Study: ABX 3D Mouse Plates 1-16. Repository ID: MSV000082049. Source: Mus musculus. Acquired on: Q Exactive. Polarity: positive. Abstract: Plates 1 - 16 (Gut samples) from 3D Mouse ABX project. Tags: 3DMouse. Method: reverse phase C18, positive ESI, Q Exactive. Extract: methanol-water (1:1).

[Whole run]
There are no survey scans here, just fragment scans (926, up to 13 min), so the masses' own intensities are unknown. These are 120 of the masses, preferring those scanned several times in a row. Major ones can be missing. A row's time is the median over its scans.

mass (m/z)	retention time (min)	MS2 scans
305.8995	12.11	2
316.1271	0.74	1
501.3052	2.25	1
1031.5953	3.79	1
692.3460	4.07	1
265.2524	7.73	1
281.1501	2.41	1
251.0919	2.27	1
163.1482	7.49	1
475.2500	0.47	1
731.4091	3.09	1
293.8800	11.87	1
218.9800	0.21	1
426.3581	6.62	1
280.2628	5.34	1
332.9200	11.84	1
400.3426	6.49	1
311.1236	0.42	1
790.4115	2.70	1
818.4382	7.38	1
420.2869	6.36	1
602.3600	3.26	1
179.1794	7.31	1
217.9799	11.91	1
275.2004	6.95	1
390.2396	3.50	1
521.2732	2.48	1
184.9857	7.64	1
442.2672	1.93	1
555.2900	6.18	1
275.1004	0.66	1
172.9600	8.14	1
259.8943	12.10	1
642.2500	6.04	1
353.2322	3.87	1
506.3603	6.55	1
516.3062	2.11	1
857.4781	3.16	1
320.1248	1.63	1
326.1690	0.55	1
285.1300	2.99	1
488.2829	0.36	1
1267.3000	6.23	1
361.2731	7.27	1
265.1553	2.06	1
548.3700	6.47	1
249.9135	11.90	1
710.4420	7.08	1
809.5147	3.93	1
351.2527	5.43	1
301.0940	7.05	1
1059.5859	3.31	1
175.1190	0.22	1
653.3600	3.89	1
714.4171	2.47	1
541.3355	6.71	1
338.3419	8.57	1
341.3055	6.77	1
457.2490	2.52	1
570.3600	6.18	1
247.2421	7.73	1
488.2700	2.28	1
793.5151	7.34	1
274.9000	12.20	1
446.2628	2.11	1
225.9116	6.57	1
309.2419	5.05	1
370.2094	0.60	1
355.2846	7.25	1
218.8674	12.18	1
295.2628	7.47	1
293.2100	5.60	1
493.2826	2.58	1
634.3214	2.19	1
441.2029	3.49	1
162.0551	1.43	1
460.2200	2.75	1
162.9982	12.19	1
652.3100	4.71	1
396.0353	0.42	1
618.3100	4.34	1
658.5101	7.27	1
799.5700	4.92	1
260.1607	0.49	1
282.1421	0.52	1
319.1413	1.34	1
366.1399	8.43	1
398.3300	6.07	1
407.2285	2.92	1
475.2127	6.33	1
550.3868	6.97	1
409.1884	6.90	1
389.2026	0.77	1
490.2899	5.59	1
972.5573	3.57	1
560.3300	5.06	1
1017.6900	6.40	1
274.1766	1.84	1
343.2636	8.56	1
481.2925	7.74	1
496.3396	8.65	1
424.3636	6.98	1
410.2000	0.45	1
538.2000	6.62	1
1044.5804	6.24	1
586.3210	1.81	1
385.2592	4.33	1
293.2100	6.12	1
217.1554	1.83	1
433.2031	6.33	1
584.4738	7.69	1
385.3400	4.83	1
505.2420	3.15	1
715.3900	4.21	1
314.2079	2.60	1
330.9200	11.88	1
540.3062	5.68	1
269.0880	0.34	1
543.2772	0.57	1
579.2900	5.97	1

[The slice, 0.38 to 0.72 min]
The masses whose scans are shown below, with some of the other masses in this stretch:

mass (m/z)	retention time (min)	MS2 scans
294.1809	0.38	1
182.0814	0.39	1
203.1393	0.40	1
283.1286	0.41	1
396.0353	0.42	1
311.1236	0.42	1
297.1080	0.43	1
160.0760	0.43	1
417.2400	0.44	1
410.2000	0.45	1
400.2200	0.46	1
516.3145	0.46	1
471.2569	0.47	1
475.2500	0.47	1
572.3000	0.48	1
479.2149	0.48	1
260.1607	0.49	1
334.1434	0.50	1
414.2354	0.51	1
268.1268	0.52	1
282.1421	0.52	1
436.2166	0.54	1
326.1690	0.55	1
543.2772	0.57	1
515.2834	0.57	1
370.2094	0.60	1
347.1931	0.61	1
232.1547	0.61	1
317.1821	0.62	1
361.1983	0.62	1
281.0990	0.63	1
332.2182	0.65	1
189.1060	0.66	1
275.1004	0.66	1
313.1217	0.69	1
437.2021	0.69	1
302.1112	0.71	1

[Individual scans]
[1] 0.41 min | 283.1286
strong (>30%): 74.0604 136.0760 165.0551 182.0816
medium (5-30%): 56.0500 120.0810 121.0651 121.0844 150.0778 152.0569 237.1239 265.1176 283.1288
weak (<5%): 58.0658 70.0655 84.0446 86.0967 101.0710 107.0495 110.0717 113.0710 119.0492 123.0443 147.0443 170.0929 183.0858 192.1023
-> Likely Thr-Tyr, CC(O)C(N)C(=O)NC(Cc1ccc(O)cc1)C(=O)O or a close isomer (C13H18N2O5, [M+H]+). Confidence 0.76. Likely class: Carboxylic acids and derivatives.
Peaks: 283.1288 = C13H19N2O5+ precursor | 265.1176 = C13H17N2O4+ (H2O lost) | 237.1239 = C12H17N2O3+ (CH2O2 lost) | 182.0816 = C9H12NO3+ | 165.0551 = C9H9O3+ | 136.0760 = C8H10NO+ | 121.0651 = C8H9O+ | 120.0810 = C8H10N+ | 74.0604 = C3H8NO+ | 70.0655 = C4H8N+ | 58.0658 = C3H8N+ | 56.0500 = C3H6N+

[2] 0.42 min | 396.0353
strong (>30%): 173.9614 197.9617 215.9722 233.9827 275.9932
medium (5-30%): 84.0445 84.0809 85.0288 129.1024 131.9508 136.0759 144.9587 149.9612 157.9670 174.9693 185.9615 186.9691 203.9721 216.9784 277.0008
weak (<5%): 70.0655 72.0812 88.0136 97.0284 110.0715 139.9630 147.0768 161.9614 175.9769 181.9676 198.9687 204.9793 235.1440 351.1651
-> Reads as inorganic or metal-containing ion. Confidence 0.80.

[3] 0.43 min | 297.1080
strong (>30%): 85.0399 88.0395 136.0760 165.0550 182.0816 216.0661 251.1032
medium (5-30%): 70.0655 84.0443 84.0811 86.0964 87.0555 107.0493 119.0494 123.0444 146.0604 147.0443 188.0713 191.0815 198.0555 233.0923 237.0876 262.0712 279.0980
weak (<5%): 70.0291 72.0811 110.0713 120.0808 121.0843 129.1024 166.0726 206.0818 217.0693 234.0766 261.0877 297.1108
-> Likely Aspartyltyrosine, NC(CC(=O)O)C(=O)NC(Cc1ccc(O)cc1)C(=O)O or a close isomer (C13H16N2O6, [M+H]+). Confidence 0.72. Likely class: Carboxylic acids and derivatives.
Peaks: 297.1108 = C13H17N2O6+ precursor | 279.0980 = C13H15N2O5+ (H2O lost) | 262.0712 = C13H12NO5+ (H2O + NH3 lost) | 251.1032 = C12H15N2O4+ (CH2O2 lost) | 237.0876 = C11H13N2O4+ (C2H4O2 lost) | 233.0923 = C12H13N2O3+ (CH2O2 + H2O lost) | 216.0661 = C12H10NO3+ | 198.0555 = C12H8NO2+ | 191.0815 = C10H11N2O2+ | 188.0713 = C11H10NO2+ | 182.0816 = C9H12NO3+ | 165.0550 = C9H9O3+ | 147.0443 = C9H7O2+ | 146.0604 = C9H8NO+ | 136.0760 = C8H10NO+ | 123.0444 = C7H7O2+ | 119.0494 = C8H7O+ | 107.0493 = C7H7O+ | 88.0395 = C3H6NO2+ | 87.0555 = C3H7N2O+ | 86.0964 = C5H12N+ | 85.0399 = C3H5N2O+ | 84.0811 = C5H10N+ | 84.0443 = C4H6NO+ | 70.0655 = C4H8N+

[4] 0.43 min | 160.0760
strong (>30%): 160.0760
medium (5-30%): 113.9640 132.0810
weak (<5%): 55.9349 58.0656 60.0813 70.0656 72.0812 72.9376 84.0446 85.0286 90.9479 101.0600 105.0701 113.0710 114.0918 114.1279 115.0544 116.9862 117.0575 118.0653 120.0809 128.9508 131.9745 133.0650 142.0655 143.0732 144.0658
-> Ion formula C10H10NO+; adduct and structure open. Confidence 0.99.
Peaks: 160.0760 = C10H10NO+ precursor | 142.0655 = C10H8N+ (H2O lost) | 133.0650 = C9H9O+ (HCN lost) | 132.0810 = C9H10N+ (CO lost) | 118.0653 = C8H8N+ (C2H2O lost) | 117.0575 = C8H7N+• | 115.0544 = C9H7+ (CH3NO lost) | 105.0701 = C8H9+ (C2HNO lost) | 84.0446 = C4H6NO+ (C6H4 lost)

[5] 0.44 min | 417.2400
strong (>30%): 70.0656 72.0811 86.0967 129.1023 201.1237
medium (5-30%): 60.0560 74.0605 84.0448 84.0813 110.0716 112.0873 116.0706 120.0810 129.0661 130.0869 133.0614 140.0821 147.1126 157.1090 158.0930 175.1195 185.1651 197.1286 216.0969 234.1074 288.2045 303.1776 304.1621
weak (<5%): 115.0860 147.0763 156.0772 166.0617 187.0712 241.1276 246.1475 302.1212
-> By mass alone: 147.1126 C6H15N2O2+, 140.0821 C6H10N3O+, 130.0869 C6H12NO2+, 129.1023 C6H13N2O+, 129.0661 C5H9N2O2+, 120.0810 C8H10N+, 116.0706 C5H10NO2+, 112.0873 C5H10N3+, 110.0716 C5H8N3+, 86.0967 C5H12N+, 84.0813 C5H10N+, 84.0448 C4H6NO+, 74.0605 C3H8NO+, 72.0811 C4H10N+, 70.0656 C4H8N+. Commonly read as 110.0716 (histidine immonium), 86.0967 (leucine or isoleucine immonium), 84.0813 (lysine or pipecolate immonium), though other structures fit.

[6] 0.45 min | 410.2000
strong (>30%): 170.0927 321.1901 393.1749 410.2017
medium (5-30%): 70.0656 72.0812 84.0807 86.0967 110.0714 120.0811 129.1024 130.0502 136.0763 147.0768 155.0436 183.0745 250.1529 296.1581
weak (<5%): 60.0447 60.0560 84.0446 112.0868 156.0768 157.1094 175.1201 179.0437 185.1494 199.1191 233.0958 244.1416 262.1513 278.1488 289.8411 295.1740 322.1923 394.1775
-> C16H29N5NaO6+; most likely C16H29N5O6 as [M+Na]+. No structure assigned. Confidence 0.94.
Peaks: 410.2017 = C16H29N5NaO6+ precursor | 393.1749 = C16H26N4NaO6+ (NH3 lost) | 321.1901 = C14H26N4NaO3+ (C2H3NO3 lost) | 295.1740 = C12H24N4NaO3+ | 278.1488 = C12H21N3NaO3+ | 262.1513 = C9H20N5O4+ | 250.1529 = C11H21N3NaO2+ | 199.1191 = C8H15N4O2+ | 183.0745 = C6H12N2NaO3+ | 179.0437 = C6H8N2NaO3+ | 170.0927 = C7H12N3O2+ | 157.1094 = C6H13N4O+ | 156.0768 = C6H10N3O2+ | 155.0436 = C4H8N2NaO3+ | 147.0768 = C5H11N2O3+ | 136.0763 = C8H10NO+ | 130.0502 = C5H8NO3+ | 129.1024 = C6H13N2O+ | 120.0811 = C8H10N+ | 112.0868 = C5H10N3+ | 110.0714 = C5H8N3+ | 86.0967 = C5H12N+ | 84.0807 = C5H10N+ | 84.0446 = C4H6NO+ | 72.0812 = C4H10N+ | 70.0656 = C4H8N+ | 60.0447 = C2H6NO+

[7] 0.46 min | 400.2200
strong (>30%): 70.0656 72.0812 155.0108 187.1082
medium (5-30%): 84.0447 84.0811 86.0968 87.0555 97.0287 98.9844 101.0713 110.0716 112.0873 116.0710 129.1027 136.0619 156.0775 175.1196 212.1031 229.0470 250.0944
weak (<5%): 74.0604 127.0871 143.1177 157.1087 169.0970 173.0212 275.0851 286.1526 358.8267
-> C17H30N5O6+; most likely C17H29N5O6 as [M+H]+. No structure assigned. Confidence 0.89.
Peaks: 250.0944 = C12H14N2O4+• | 212.1031 = C9H14N3O3+ | 187.1082 = C8H15N2O3+ | 175.1196 = C6H15N4O2+ | 169.0970 = C8H13N2O2+ | 157.1087 = C6H13N4O+ | 156.0775 = C6H10N3O2+ | 143.1177 = C7H15N2O+ | 136.0619 = C5H6N5+ | 129.1027 = C6H13N2O+ | 116.0710 = C5H10NO2+ | 112.0873 = C5H10N3+ | 110.0716 = C5H8N3+ | 101.0713 = C4H9N2O+ | 97.0287 = C5H5O2+ | 87.0555 = C3H7N2O+ | 86.0968 = C5H12N+ | 84.0811 = C5H10N+ | 84.0447 = C4H6NO+ | 74.0604 = C3H8NO+ | 72.0812 = C4H10N+ | 70.0656 = C4H8N+
Ranked candidates for C17H29N5O6 [M+H]+: 15% CC(NC(=O)C1CCCN1C(=O)C(CC(N)=O)NC(=O)C(N)C(C)C)C(=O)O (in silico) | 85% none of these

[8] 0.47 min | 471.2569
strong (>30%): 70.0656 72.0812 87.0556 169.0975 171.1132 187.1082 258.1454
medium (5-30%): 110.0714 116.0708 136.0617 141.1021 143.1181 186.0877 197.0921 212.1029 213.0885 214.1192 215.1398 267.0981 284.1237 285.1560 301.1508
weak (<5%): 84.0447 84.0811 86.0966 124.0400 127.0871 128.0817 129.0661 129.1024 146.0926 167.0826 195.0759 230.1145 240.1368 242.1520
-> C20H35N6O7+; most likely C20H34N6O7 as [M+H]+. No structure assigned. Confidence 0.89.
Peaks: 301.1508 = C12H21N4O5+ | 285.1560 = C12H21N4O4+ | 284.1237 = C12H18N3O5+ | 267.0981 = C12H15N2O5+ | 258.1454 = C11H20N3O4+ | 215.1398 = C10H19N2O3+ | 214.1192 = C9H16N3O3+ | 213.0885 = C10H9N6+ | 212.1029 = C9H14N3O3+ | 197.0921 = C9H13N2O3+ | 187.1082 = C8H15N2O3+ | 186.0877 = C7H12N3O3+ | 171.1132 = C8H15N2O2+ | 169.0975 = C8H13N2O2+ | 167.0826 = C8H11N2O2+ | 143.1181 = C7H15N2O+ | 141.1021 = C7H13N2O+ | 136.0617 = C5H6N5+ | 129.0661 = C5H9N2O2+ | 116.0708 = C5H10NO2+ | 110.0714 = C5H8N3+ | 87.0556 = C3H7N2O+ | 86.0966 = C5H12N+ | 84.0811 = C5H10N+ | 84.0447 = C4H6NO+ | 72.0812 = C4H10N+ | 70.0656 = C4H8N+

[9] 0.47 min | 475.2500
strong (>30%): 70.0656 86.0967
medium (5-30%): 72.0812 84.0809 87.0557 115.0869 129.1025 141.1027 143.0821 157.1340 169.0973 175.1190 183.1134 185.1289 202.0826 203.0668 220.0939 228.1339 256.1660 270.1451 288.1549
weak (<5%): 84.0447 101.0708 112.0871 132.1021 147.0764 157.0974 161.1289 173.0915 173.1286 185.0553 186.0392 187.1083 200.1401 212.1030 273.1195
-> C19H35N6O8+; most likely C19H34N6O8 as [M+H]+. No structure assigned. Confidence 0.96.
Peaks: 288.1549 = C12H22N3O5+ | 270.1451 = C12H20N3O4+ | 256.1660 = C12H22N3O3+ | 228.1339 = C10H18N3O3+ | 220.0939 = C7H14N3O5+ | 203.0668 = C7H11N2O5+ | 202.0826 = C7H12N3O4+ | 185.1289 = C9H17N2O2+ | 183.1134 = C9H15N2O2+ | 175.1190 = C6H15N4O2+ | 173.1286 = C8H17N2O2+ | 169.0973 = C8H13N2O2+ | 157.1340 = C8H17N2O+ | 143.0821 = C6H11N2O2+ | 141.1027 = C7H13N2O+ | 129.1025 = C6H13N2O+ | 115.0869 = C5H11N2O+ | 112.0871 = C5H10N3+ | 87.0557 = C3H7N2O+ | 86.0967 = C5H12N+ | 84.0809 = C5H10N+ | 72.0812 = C4H10N+ | 70.0656 = C4H8N+

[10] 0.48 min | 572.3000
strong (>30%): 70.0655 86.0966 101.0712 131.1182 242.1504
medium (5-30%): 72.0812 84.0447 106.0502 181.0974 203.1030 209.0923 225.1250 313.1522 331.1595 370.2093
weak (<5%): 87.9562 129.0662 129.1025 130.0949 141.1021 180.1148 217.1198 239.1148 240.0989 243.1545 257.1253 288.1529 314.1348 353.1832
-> By mass alone: 131.1182 C6H15N2O+, 106.0502 C3H8NO3+, 101.0712 C4H9N2O+, 86.0966 C5H12N+, 84.0447 C4H6NO+, 72.0812 C4H10N+, 70.0655 C4H8N+. Commonly read as 86.0966 (leucine or isoleucine immonium), 84.0447 (glutamate or glutamine fragment), 70.0655 (proline immonium), though other structures fit.

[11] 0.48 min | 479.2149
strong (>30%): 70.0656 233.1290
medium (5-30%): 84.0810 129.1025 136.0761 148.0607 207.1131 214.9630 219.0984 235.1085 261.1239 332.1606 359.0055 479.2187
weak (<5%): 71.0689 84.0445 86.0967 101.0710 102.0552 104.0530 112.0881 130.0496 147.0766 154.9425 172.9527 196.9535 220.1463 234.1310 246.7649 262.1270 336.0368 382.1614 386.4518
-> C22H31N4O8+; most likely C22H30N4O8 as [M+H]+. No structure assigned. Confidence 0.99.
Peaks: 479.2187 = C22H31N4O8+ precursor | 332.1606 = C17H22N3O4+ | 261.1239 = C14H17N2O3+ | 235.1085 = C12H15N2O3+ | 233.1290 = C13H17N2O2+ | 219.0984 = C8H15N2O5+ | 207.1131 = C11H15N2O2+ | 148.0607 = C5H10NO4+ | 136.0761 = C8H10NO+ | 129.1025 = C6H13N2O+ | 84.0810 = C5H10N+ | 70.0656 = C4H8N+
Ranked candidates for C22H30N4O8 [M+H]+: 21% CC(NC(=O)C(Cc1ccc(O)cc1)NC(=O)C1CCCN1)C(=O)NC(CCC(=O)O)C(=O)O (in silico) | 79% none of these

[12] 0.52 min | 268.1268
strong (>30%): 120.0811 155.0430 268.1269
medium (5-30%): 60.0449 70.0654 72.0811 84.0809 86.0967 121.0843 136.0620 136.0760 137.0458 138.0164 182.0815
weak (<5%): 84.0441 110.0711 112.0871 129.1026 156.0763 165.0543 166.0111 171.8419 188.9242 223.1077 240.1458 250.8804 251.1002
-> C10H19N3NaO4+; most likely C10H19N3O4 as [M+Na]+. No structure assigned. Confidence 0.82. Likely class: Carboxylic acids and derivatives.
Peaks: 268.1269 = C10H19N3NaO4+ precursor | 182.0815 = C9H12NO3+ | 155.0430 = C4H8N2NaO3+ | 138.0164 = C4H5NNaO3+ | 136.0760 = C8H10NO+ | 120.0811 = C8H10N+ | 112.0871 = C5H10N3+ | 110.0711 = C5H8N3+ | 86.0967 = C5H12N+ | 84.0809 = C5H10N+ | 72.0811 = C4H10N+ | 70.0654 = C4H8N+ | 60.0449 = C2H6NO+

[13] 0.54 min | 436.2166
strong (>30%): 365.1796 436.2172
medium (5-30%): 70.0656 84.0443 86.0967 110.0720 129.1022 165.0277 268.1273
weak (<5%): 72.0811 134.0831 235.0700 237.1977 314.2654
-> C18H31N5NaO6+; most likely C18H31N5O6 as [M+Na]+. No structure assigned. Confidence 0.96.
Peaks: 436.2172 = C18H31N5NaO6+ precursor | 365.1796 = C15H26N4NaO5+ (C3H5NO lost) | 268.1273 = C10H19N3NaO4+ | 235.0700 = C9H12N2NaO4+ | 165.0277 = C5H6N2NaO3+ | 129.1022 = C6H13N2O+ | 110.0720 = C5H8N3+ | 86.0967 = C5H12N+ | 84.0443 = C4H6NO+ | 72.0811 = C4H10N+ | 70.0656 = C4H8N+
Ranked candidates for C18H31N5O6 [M+Na]+: 15% CC(C)CC(N)C(=O)NC(CC(N)=O)C(=O)N1CCCC1C(=O)NC(C)C(=O)O (in silico) | 6% CCC(C)C(N)C(=O)NC(CC(N)=O)C(=O)N1CCCC1C(=O)NC(C)C(=O)O (in silico) | 79% none of these

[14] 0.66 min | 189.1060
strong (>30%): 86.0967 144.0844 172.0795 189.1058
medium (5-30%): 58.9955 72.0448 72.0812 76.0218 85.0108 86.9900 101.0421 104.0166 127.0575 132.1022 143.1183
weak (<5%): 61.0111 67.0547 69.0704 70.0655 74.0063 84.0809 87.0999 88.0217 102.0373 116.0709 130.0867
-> Ion formula probably C8H17N2OS+. Possibly formed in the source. Confidence 0.87.
Peaks: 189.1058 = C8H17N2OS+ precursor | 172.0795 = C8H14NOS+ (NH3 lost) | 144.0844 = C7H14NS+ (CH3NO lost) | 143.1183 = C7H15N2O+ (CH2S lost) | 127.0575 = C7H11S+ (CH6N2O lost) | 104.0166 = C3H6NOS+ (C5H11N lost) | 101.0421 = C5H9S+ (C3H8N2O lost) | 88.0217 = C3H6NS+ | 86.9900 = C3H3OS+ | 86.0967 = C5H12N+ | 85.0108 = C4H5S+ | 76.0218 = C2H6NS+ | 72.0812 = C4H10N+ | 72.0448 = C3H6NO+ | 70.0655 = C4H8N+ | 69.0704 = C5H9+ | 58.9955 = C2H3S+

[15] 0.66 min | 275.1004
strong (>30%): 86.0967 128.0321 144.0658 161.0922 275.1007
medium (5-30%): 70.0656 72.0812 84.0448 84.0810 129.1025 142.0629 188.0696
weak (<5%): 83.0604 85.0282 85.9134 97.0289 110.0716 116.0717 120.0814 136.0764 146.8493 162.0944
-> C12H16N2NaO4+; most likely C12H16N2O4 as [M+Na]+. No structure assigned. Confidence 0.98. Likely class: Carboxylic acids and derivatives.
Peaks: 275.1007 = C12H16N2NaO4+ precursor | 161.0922 = C6H13N2O3+ | 144.0658 = C6H10NO3+ | 142.0629 = C8H9NNa+ | 136.0764 = C8H10NO+ | 129.1025 = C6H13N2O+ | 128.0321 = C3H7NNaO3+ | 120.0814 = C8H10N+ | 116.0717 = C5H10NO2+ | 97.0289 = C5H5O2+ | 86.0967 = C5H12N+ | 85.0282 = C4H5O2+ | 84.0810 = C5H10N+ | 84.0448 = C4H6NO+ | 83.0604 = C4H7N2+ | 72.0812 = C4H10N+ | 70.0656 = C4H8N+
Ranked candidates for C12H16N2O4 [M+Na]+: 17% H-Phe-Ser-OH, NC(Cc1ccccc1)C(=O)NC(CO)C(=O)O | 5% Ser-phe, NC(CO)C(=O)NC(Cc1ccccc1)C(=O)O | 78% none of these

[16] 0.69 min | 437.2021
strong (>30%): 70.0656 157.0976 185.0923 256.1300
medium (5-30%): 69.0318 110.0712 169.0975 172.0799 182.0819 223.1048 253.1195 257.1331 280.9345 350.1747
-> C20H29N4O7+; most likely C20H28N4O7 as [M+H]+. No structure assigned. Confidence 0.97. Likely class: Polypeptides.
Peaks: 256.1300 = C11H18N3O4+ | 253.1195 = C12H17N2O4+ | 223.1048 = C6H15N4O5+ | 185.0923 = C8H13N2O3+ | 182.0819 = C9H12NO3+ | 169.0975 = C8H13N2O2+ | 157.0976 = C7H13N2O2+ | 110.0712 = C5H8N3+ | 70.0656 = C4H8N+
Ranked candidates for C20H28N4O7 [M+H]+: 22% CC(NC(=O)C1CCCN1C(=O)C(N)CO)C(=O)NC(Cc1ccc(O)cc1)C(=O)O (in silico) | 78% none of these

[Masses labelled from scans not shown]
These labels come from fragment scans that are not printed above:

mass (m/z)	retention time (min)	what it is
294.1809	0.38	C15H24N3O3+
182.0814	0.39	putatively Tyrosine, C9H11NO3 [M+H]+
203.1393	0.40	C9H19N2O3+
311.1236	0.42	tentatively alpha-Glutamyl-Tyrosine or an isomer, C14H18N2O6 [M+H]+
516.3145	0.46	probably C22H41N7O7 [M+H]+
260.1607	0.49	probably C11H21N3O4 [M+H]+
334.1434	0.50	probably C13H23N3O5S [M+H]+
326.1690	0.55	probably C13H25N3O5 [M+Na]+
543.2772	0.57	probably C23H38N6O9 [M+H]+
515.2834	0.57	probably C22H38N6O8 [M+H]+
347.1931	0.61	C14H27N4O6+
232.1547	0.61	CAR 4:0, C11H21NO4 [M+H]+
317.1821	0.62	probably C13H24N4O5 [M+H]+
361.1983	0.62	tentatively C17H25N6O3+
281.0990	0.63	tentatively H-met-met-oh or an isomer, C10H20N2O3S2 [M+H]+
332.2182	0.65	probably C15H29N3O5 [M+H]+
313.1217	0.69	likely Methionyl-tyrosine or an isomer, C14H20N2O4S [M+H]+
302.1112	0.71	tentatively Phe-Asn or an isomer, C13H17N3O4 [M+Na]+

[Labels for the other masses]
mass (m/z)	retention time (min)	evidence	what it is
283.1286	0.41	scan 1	likely Thr-Tyr or an isomer, C13H18N2O5 [M+H]+
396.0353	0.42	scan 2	probably an inorganic or metal-containing ion
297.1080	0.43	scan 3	likely Aspartyltyrosine or an isomer, C13H16N2O6 [M+H]+
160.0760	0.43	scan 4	C10H10NO+
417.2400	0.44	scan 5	not assigned
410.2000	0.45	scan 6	probably C16H29N5O6 [M+Na]+
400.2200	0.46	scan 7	probably C17H29N5O6 [M+H]+
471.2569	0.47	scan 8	probably C20H34N6O7 [M+H]+
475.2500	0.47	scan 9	probably C19H34N6O8 [M+H]+
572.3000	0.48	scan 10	not assigned
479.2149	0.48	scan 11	probably C22H30N4O8 [M+H]+
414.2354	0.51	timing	probably [M+H]+ of the molecule that gives 436.2166 (C18H31N5O6)
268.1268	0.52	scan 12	probably C10H19N3O4 [M+Na]+
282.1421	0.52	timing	probably [M+Na]+ of the molecule that gives 260.1607 (C11H21N3O4)
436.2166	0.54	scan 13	probably C18H31N5O6 [M+Na]+
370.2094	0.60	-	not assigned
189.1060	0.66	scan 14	tentatively C8H17N2OS+
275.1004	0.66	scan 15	probably C12H16N2O4 [M+Na]+
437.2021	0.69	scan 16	probably C20H28N4O7 [M+H]+

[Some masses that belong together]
- At 0.49 min, 2 masses probably come from one molecule, C11H21N3O4: 260.1607 [M+H]+ and 282.1421 [M+Na]+.
- At 0.54 min, 2 masses probably come from one molecule, C18H31N5O6: 436.2166 [M+Na]+ and 414.2354 [M+H]+.